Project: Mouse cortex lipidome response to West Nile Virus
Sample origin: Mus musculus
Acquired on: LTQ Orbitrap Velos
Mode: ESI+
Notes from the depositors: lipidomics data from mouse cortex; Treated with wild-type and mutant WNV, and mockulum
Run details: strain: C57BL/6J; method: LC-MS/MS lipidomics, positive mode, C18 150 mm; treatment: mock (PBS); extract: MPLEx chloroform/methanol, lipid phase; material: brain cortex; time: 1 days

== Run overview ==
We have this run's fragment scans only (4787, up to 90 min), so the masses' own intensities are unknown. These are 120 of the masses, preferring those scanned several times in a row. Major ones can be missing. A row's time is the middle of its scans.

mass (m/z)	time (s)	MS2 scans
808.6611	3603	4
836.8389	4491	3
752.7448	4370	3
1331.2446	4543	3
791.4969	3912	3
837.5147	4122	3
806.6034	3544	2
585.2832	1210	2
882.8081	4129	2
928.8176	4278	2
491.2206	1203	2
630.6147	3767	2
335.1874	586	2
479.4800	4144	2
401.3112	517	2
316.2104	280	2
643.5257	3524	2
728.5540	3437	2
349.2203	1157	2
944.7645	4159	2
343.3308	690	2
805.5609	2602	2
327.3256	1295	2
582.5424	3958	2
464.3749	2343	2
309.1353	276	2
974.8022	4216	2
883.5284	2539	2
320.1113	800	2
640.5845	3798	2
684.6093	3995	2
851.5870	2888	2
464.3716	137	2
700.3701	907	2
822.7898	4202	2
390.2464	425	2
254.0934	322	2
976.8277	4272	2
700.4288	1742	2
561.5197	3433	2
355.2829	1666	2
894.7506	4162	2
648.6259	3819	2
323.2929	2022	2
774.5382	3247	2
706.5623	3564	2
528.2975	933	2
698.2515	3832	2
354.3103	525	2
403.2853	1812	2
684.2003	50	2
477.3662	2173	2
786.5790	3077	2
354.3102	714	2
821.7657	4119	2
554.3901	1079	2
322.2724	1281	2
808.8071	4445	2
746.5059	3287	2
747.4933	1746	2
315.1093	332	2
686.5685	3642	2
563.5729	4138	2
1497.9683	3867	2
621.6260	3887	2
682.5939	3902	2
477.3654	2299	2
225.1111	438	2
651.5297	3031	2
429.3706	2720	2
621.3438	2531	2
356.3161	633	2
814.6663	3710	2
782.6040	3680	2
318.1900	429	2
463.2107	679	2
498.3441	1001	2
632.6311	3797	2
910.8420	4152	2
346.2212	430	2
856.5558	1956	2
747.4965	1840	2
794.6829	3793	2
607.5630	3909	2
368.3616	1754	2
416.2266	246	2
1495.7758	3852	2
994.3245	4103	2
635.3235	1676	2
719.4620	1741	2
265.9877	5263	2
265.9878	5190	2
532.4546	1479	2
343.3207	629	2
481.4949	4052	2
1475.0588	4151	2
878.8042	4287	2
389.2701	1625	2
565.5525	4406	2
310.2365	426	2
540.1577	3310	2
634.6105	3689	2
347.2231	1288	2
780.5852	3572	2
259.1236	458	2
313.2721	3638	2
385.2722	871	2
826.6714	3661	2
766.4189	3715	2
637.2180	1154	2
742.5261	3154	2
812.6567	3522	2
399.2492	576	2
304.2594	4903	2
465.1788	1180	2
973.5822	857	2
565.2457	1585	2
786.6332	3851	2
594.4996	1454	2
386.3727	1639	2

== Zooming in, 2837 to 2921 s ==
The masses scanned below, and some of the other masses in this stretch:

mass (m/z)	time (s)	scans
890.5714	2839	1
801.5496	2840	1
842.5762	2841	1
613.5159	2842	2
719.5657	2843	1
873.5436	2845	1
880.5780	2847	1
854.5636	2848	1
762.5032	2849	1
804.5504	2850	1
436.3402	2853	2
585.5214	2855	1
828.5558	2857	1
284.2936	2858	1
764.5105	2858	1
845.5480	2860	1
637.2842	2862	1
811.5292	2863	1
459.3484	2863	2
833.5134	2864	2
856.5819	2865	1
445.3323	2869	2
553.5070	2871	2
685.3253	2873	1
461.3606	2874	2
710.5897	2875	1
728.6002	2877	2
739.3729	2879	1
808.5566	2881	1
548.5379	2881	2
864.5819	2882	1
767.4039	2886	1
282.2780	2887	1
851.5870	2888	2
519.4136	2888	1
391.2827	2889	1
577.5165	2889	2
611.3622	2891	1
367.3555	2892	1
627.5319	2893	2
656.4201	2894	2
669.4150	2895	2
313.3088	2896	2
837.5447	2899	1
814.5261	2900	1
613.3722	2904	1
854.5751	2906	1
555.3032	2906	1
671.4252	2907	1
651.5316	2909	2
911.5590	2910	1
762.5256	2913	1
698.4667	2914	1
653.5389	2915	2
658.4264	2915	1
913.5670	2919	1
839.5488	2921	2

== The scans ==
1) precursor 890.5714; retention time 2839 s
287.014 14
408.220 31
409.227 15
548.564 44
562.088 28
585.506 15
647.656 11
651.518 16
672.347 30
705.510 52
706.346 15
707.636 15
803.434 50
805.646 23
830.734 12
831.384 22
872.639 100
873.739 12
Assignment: Best ion formula, uncertain: C46H85NO13P+. Another ion of the same compound would help confirm this. Much of the strong signal is not assigned to this ion.

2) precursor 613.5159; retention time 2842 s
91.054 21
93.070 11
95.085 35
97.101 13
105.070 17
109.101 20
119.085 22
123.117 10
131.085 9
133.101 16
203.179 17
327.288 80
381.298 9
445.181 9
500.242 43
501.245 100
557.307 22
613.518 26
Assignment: Best ion formula, uncertain: C40H69O4+. Estimated probability 0.80.
Peaks:
  613.518 precursor
  381.298 C23H41O4+
  327.288 C20H39O3+
  203.179 C15H23+
  133.101 C10H13+
  131.085 C10H11+
  123.117 C9H15+
  119.085 C9H11+
  109.101 C8H13+
  105.070 C8H9+
  97.101 C7H13+
  95.085 C7H11+
  93.070 C7H9+
  91.054 C7H7+

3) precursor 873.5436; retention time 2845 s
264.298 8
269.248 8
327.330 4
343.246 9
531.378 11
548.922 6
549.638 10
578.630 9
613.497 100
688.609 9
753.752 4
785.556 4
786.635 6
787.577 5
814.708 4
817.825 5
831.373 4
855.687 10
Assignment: Tentatively the lipid PI 37:4 (C46H81O13P, [M+H]+). A better scan would help confirm this. Estimated probability 0.69.
Peaks:
  531.378 C29H56O6P+
  343.246 C19H35O5+
  269.248 C17H33O2+

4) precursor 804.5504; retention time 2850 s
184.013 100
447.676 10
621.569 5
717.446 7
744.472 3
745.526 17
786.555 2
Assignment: The ion is C46H79NO8P+. A better scan would help confirm this. Estimated probability 0.92.
Peaks:
  717.446 C41H66O8P+ loss of C5H13N

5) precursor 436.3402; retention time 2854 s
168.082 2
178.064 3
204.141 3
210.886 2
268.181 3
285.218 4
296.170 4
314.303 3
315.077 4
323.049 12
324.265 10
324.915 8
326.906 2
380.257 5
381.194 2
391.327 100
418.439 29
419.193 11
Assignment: Best ion formula, uncertain: C26H46NO4+. Much of the strong signal is not assigned to this ion.

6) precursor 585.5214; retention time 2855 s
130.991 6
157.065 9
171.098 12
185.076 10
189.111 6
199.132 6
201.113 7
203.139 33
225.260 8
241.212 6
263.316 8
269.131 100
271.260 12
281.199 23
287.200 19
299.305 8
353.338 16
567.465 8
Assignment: Best ion formula, uncertain: C39H69O3+. A better scan would help confirm this.

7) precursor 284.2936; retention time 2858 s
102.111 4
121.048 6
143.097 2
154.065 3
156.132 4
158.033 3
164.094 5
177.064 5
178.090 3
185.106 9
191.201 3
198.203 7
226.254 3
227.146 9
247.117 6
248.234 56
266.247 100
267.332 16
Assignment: Best ion formula, uncertain: C18H38NO+.

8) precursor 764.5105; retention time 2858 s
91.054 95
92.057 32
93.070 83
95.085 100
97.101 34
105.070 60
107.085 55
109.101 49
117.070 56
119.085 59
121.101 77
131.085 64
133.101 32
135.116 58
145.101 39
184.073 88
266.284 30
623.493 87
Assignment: Mass differences fit C2H8NO4P to 623.493. Fragments with one fitting formula: 145.101 C11H13+, 135.116 C10H15+, 133.101 C10H13+, 131.085 C10H11+, 121.101 C9H13+, 119.085 C9H11+, 117.070 C9H9+, 109.101 C8H13+, 107.085 C8H11+, 105.070 C8H9+, 97.101 C7H13+, 95.085 C7H11+, 93.070 C7H9+, 91.054 C7H7+. Possible markers: 91.054 (benzyl or tropylium). Formula: undetermined. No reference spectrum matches.

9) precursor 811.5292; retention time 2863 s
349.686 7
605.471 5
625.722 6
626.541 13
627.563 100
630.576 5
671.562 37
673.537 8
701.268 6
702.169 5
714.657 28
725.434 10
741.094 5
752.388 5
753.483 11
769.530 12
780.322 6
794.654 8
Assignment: Best ion formula, uncertain: C41H80O13P+. Another ion of the same compound would help confirm this.

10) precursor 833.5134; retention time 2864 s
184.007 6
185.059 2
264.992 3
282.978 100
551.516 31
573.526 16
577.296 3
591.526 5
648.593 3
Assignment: Best ion formula, uncertain: C41H79NaO13P+. A better scan would help confirm this.

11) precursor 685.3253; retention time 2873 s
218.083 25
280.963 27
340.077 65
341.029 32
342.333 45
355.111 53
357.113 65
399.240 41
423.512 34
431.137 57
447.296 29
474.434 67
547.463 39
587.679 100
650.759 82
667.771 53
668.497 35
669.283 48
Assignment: Reads as siloxane background ion. A better scan would help confirm this. Estimated probability 0.89.

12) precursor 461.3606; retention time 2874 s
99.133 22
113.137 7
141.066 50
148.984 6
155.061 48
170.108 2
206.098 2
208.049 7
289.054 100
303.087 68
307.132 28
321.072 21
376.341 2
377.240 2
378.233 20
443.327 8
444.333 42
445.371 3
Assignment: The ion is C29H49O4+. A better scan would help confirm this. Much of the strong signal is not assigned to this ion.

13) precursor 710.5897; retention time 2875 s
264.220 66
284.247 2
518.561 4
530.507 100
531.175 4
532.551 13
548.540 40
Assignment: C42H80NO7+; most likely C42H81NO8 as [M+H-H2O]+. No structure assigned. A better scan would help confirm this. Estimated probability 0.91.
Peaks:
  548.540 C36H70NO2+ loss of C6H10O5
  530.507 C36H66O2+•

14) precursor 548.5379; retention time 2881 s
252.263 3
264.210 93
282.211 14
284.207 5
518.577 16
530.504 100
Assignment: The ion is C36H70NO2+. A better scan would help confirm this.

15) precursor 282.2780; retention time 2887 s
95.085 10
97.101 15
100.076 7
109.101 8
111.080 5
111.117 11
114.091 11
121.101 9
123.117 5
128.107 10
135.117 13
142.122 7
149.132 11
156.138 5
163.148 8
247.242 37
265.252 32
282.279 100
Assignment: Tentatively the lipid FA 18:1 amide (C18H35NO, [M+H]+). Estimated probability 0.50.
Peaks:
  282.279 precursor
  265.252 C18H33O+ loss of NH3
  247.242 C18H31+ loss of H2O + NH3
  156.138 C9H18NO+ loss of C9H18
  149.132 C11H17+
  142.122 C8H16NO+ loss of C10H20
  135.117 C10H15+
  128.107 C7H14NO+ loss of C11H22
  123.117 C9H15+ loss of C9H21NO
  121.101 C9H13+
  114.091 C6H12NO+ loss of C12H24
  111.117 C8H15+ loss of C10H21NO
  111.080 C7H11O+ loss of C11H25N
  109.101 C8H13+ loss of C10H23NO
  100.076 C5H10NO+ loss of C13H26
  97.101 C7H13+ loss of C11H23NO
  95.085 C7H11+ loss of C11H25NO

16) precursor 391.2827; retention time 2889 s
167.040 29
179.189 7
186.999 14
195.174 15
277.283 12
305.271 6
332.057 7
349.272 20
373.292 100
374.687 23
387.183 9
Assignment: C24H39O4+; most likely C24H38O4 as [M+H]+. No structure assigned. Much of the strong signal is not assigned to this ion.

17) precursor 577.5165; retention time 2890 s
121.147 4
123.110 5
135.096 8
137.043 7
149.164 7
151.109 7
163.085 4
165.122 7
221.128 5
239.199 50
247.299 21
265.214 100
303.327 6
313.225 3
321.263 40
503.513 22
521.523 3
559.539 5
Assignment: Best ion formula, uncertain: C37H69O4+. Estimated probability 0.55.
Peaks:
  265.214 C17H29O2+
  239.199 C15H27O2+

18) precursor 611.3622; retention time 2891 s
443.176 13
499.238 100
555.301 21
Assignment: Best ion formula, uncertain: C40H52O3P+. Estimated probability 0.66. Class: Benzene and substituted derivatives.
Candidates for C40H51O3P [M+H]+, with the chance of each:
  CC(C)(C)c1ccc(OP(Oc2ccc(-c3ccccc3)cc2)Oc2ccc(C(C)(C)C)cc2C(C)(C)C)c(C(C)(C)C)c1 (in silico), p=0.10
  something else, p=0.90
Peaks:
  555.301 C36H44O3P+ loss of C4H8
  499.238 C32H36O3P+ loss of C8H16
  443.176 C28H28O3P+ loss of C12H24

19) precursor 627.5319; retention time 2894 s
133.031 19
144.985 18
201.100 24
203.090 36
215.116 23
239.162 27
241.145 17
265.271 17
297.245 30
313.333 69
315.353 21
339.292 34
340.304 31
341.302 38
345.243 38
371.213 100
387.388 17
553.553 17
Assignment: The ion is C41H71O4+. A better scan would help confirm this.

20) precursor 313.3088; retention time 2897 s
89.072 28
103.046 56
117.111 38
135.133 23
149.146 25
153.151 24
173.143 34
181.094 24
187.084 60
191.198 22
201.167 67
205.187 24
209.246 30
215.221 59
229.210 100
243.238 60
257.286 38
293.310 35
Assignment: Best ion formula, uncertain: C20H41O2+. Much of the strong signal is not assigned to this ion.

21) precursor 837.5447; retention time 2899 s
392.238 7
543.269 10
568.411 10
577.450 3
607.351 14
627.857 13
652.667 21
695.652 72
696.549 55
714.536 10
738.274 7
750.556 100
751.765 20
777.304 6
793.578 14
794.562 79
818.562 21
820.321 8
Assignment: Best ion formula, uncertain: C46H79NO10P+. The selected precursor is its M+1 isotope peak.

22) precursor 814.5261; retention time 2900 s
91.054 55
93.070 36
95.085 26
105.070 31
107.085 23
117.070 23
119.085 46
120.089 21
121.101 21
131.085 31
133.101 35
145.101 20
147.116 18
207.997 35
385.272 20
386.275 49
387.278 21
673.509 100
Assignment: Best ion formula, uncertain: C47H75NO8P+. Estimated probability 0.85. Class: Glycerophospholipids. The selected precursor is its M+2 isotope peak.

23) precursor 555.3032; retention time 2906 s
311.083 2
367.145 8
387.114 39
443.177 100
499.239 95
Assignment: C36H44O3P+; most likely C36H43O3P as [M+H]+. No structure assigned. Estimated probability 0.86. Class: Benzene and substituted derivatives.
Peaks:
  499.239 C32H36O3P+ loss of C4H8
  443.177 C28H28O3P+ loss of C8H16
  387.114 C24H20O3P+ loss of C12H24
  367.145 C22H24O3P+ loss of C14H20

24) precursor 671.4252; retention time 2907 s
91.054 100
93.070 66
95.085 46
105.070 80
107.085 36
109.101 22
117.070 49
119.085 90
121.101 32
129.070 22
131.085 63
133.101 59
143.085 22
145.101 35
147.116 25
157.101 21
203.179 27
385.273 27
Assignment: Fragments with one fitting formula: 157.101 C12H13+, 147.116 C11H15+, 145.101 C11H13+, 143.085 C11H11+, 133.101 C10H13+, 131.085 C10H11+, 129.070 C10H9+, 121.101 C9H13+, 119.085 C9H11+, 117.070 C9H9+, 109.101 C8H13+, 107.085 C8H11+, 105.070 C8H9+, 95.085 C7H11+, 93.070 C7H9+, 91.054 C7H7+. Possible markers: 91.054 (benzyl or tropylium). Formula candidates: C36H64O9P+, score 0.45; C43H59O6+, score 0.17. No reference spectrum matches. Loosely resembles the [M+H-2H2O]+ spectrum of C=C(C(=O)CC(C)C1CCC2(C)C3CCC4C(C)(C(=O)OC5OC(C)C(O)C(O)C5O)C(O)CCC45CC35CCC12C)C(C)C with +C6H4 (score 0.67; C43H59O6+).

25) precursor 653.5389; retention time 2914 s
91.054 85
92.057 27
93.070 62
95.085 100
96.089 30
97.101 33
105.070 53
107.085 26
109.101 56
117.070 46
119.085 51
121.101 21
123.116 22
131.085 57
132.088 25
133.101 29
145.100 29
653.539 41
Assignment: Fragments with one fitting formula: 145.100 C11H13+, 133.101 C10H13+, 131.085 C10H11+, 123.116 C9H15+, 121.101 C9H13+, 119.085 C9H11+, 117.070 C9H9+, 109.101 C8H13+, 107.085 C8H11+, 105.070 C8H9+, 97.101 C7H13+, 95.085 C7H11+, 93.070 C7H9+, 91.054 C7H7+. Possible markers: 91.054 (benzyl or tropylium). Formula: undetermined. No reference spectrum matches.

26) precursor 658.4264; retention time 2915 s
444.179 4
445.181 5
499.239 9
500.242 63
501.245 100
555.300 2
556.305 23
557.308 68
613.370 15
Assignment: Mass differences fit C2H7N to 613.370. Formula candidates: C38H60NO8+, score 0.12. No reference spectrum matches.

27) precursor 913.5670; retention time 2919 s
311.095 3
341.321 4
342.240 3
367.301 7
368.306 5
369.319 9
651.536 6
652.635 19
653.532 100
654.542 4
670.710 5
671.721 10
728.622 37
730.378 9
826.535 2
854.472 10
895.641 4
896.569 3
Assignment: Tentatively the lipid PI 40:6 (C49H83O13P, [M+H]+). The selected precursor is its M+2 isotope peak. Estimated probability 0.59.

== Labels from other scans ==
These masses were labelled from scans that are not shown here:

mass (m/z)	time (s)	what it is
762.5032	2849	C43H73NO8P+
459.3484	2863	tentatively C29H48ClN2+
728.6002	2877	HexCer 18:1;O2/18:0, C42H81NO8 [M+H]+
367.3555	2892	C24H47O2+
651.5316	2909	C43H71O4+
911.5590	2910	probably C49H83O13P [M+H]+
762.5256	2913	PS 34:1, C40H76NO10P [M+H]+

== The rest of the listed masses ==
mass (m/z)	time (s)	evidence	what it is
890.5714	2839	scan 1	tentatively C46H85NO13P+ (the spectrum may be mixed)
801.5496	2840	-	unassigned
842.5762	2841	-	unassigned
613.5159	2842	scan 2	tentatively C40H69O4+
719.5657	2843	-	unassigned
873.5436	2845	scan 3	tentatively PI 37:4, C46H81O13P [M+H]+
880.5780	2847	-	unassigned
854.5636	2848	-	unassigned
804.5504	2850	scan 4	probably C46H79NO8P+
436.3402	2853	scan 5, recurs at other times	tentatively C26H46NO4+ (the spectrum may be mixed) (perhaps background, or a peak's tail)
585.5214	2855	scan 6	tentatively C39H69O3+
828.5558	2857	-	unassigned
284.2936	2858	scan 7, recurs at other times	tentatively C18H38NO+ (perhaps background, or a peak's tail)
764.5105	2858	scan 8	unassigned
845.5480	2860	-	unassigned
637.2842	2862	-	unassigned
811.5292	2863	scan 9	tentatively C41H80O13P+
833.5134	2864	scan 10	tentatively C41H79NaO13P+
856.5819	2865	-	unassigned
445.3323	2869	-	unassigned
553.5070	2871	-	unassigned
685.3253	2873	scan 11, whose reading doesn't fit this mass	unassigned
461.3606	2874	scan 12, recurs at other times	probably C29H49O4+ (the spectrum may be mixed) (perhaps background, or a peak's tail)
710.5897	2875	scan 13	probably C42H81NO8 [M+H-H2O]+
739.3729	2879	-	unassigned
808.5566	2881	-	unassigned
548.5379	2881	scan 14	probably C36H70NO2+
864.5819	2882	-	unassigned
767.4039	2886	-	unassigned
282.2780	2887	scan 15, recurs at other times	tentatively FA 18:1 amide, C18H35NO [M+H]+, usually a lab contaminant (perhaps background, or a peak's tail)
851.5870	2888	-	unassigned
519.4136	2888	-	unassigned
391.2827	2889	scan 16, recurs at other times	probably C24H38O4 [M+H]+ (the spectrum may be mixed) (perhaps background, or a peak's tail)
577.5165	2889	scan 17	tentatively C37H69O4+
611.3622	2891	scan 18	tentatively C40H52O3P+
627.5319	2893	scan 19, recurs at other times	probably C41H71O4+ (perhaps background, or a peak's tail)
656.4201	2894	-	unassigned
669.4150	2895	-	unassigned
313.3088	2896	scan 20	tentatively C20H41O2+ (the spectrum may be mixed)
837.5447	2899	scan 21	perhaps an isotope peak of C46H79NO10P+
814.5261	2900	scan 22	perhaps an isotope peak of C47H75NO8P+
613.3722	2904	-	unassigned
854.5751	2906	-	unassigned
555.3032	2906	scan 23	probably C36H43O3P [M+H]+
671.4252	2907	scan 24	unassigned
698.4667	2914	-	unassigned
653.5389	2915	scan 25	unassigned
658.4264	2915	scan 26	unassigned
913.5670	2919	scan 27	perhaps an isotope peak of C49H84O13P+
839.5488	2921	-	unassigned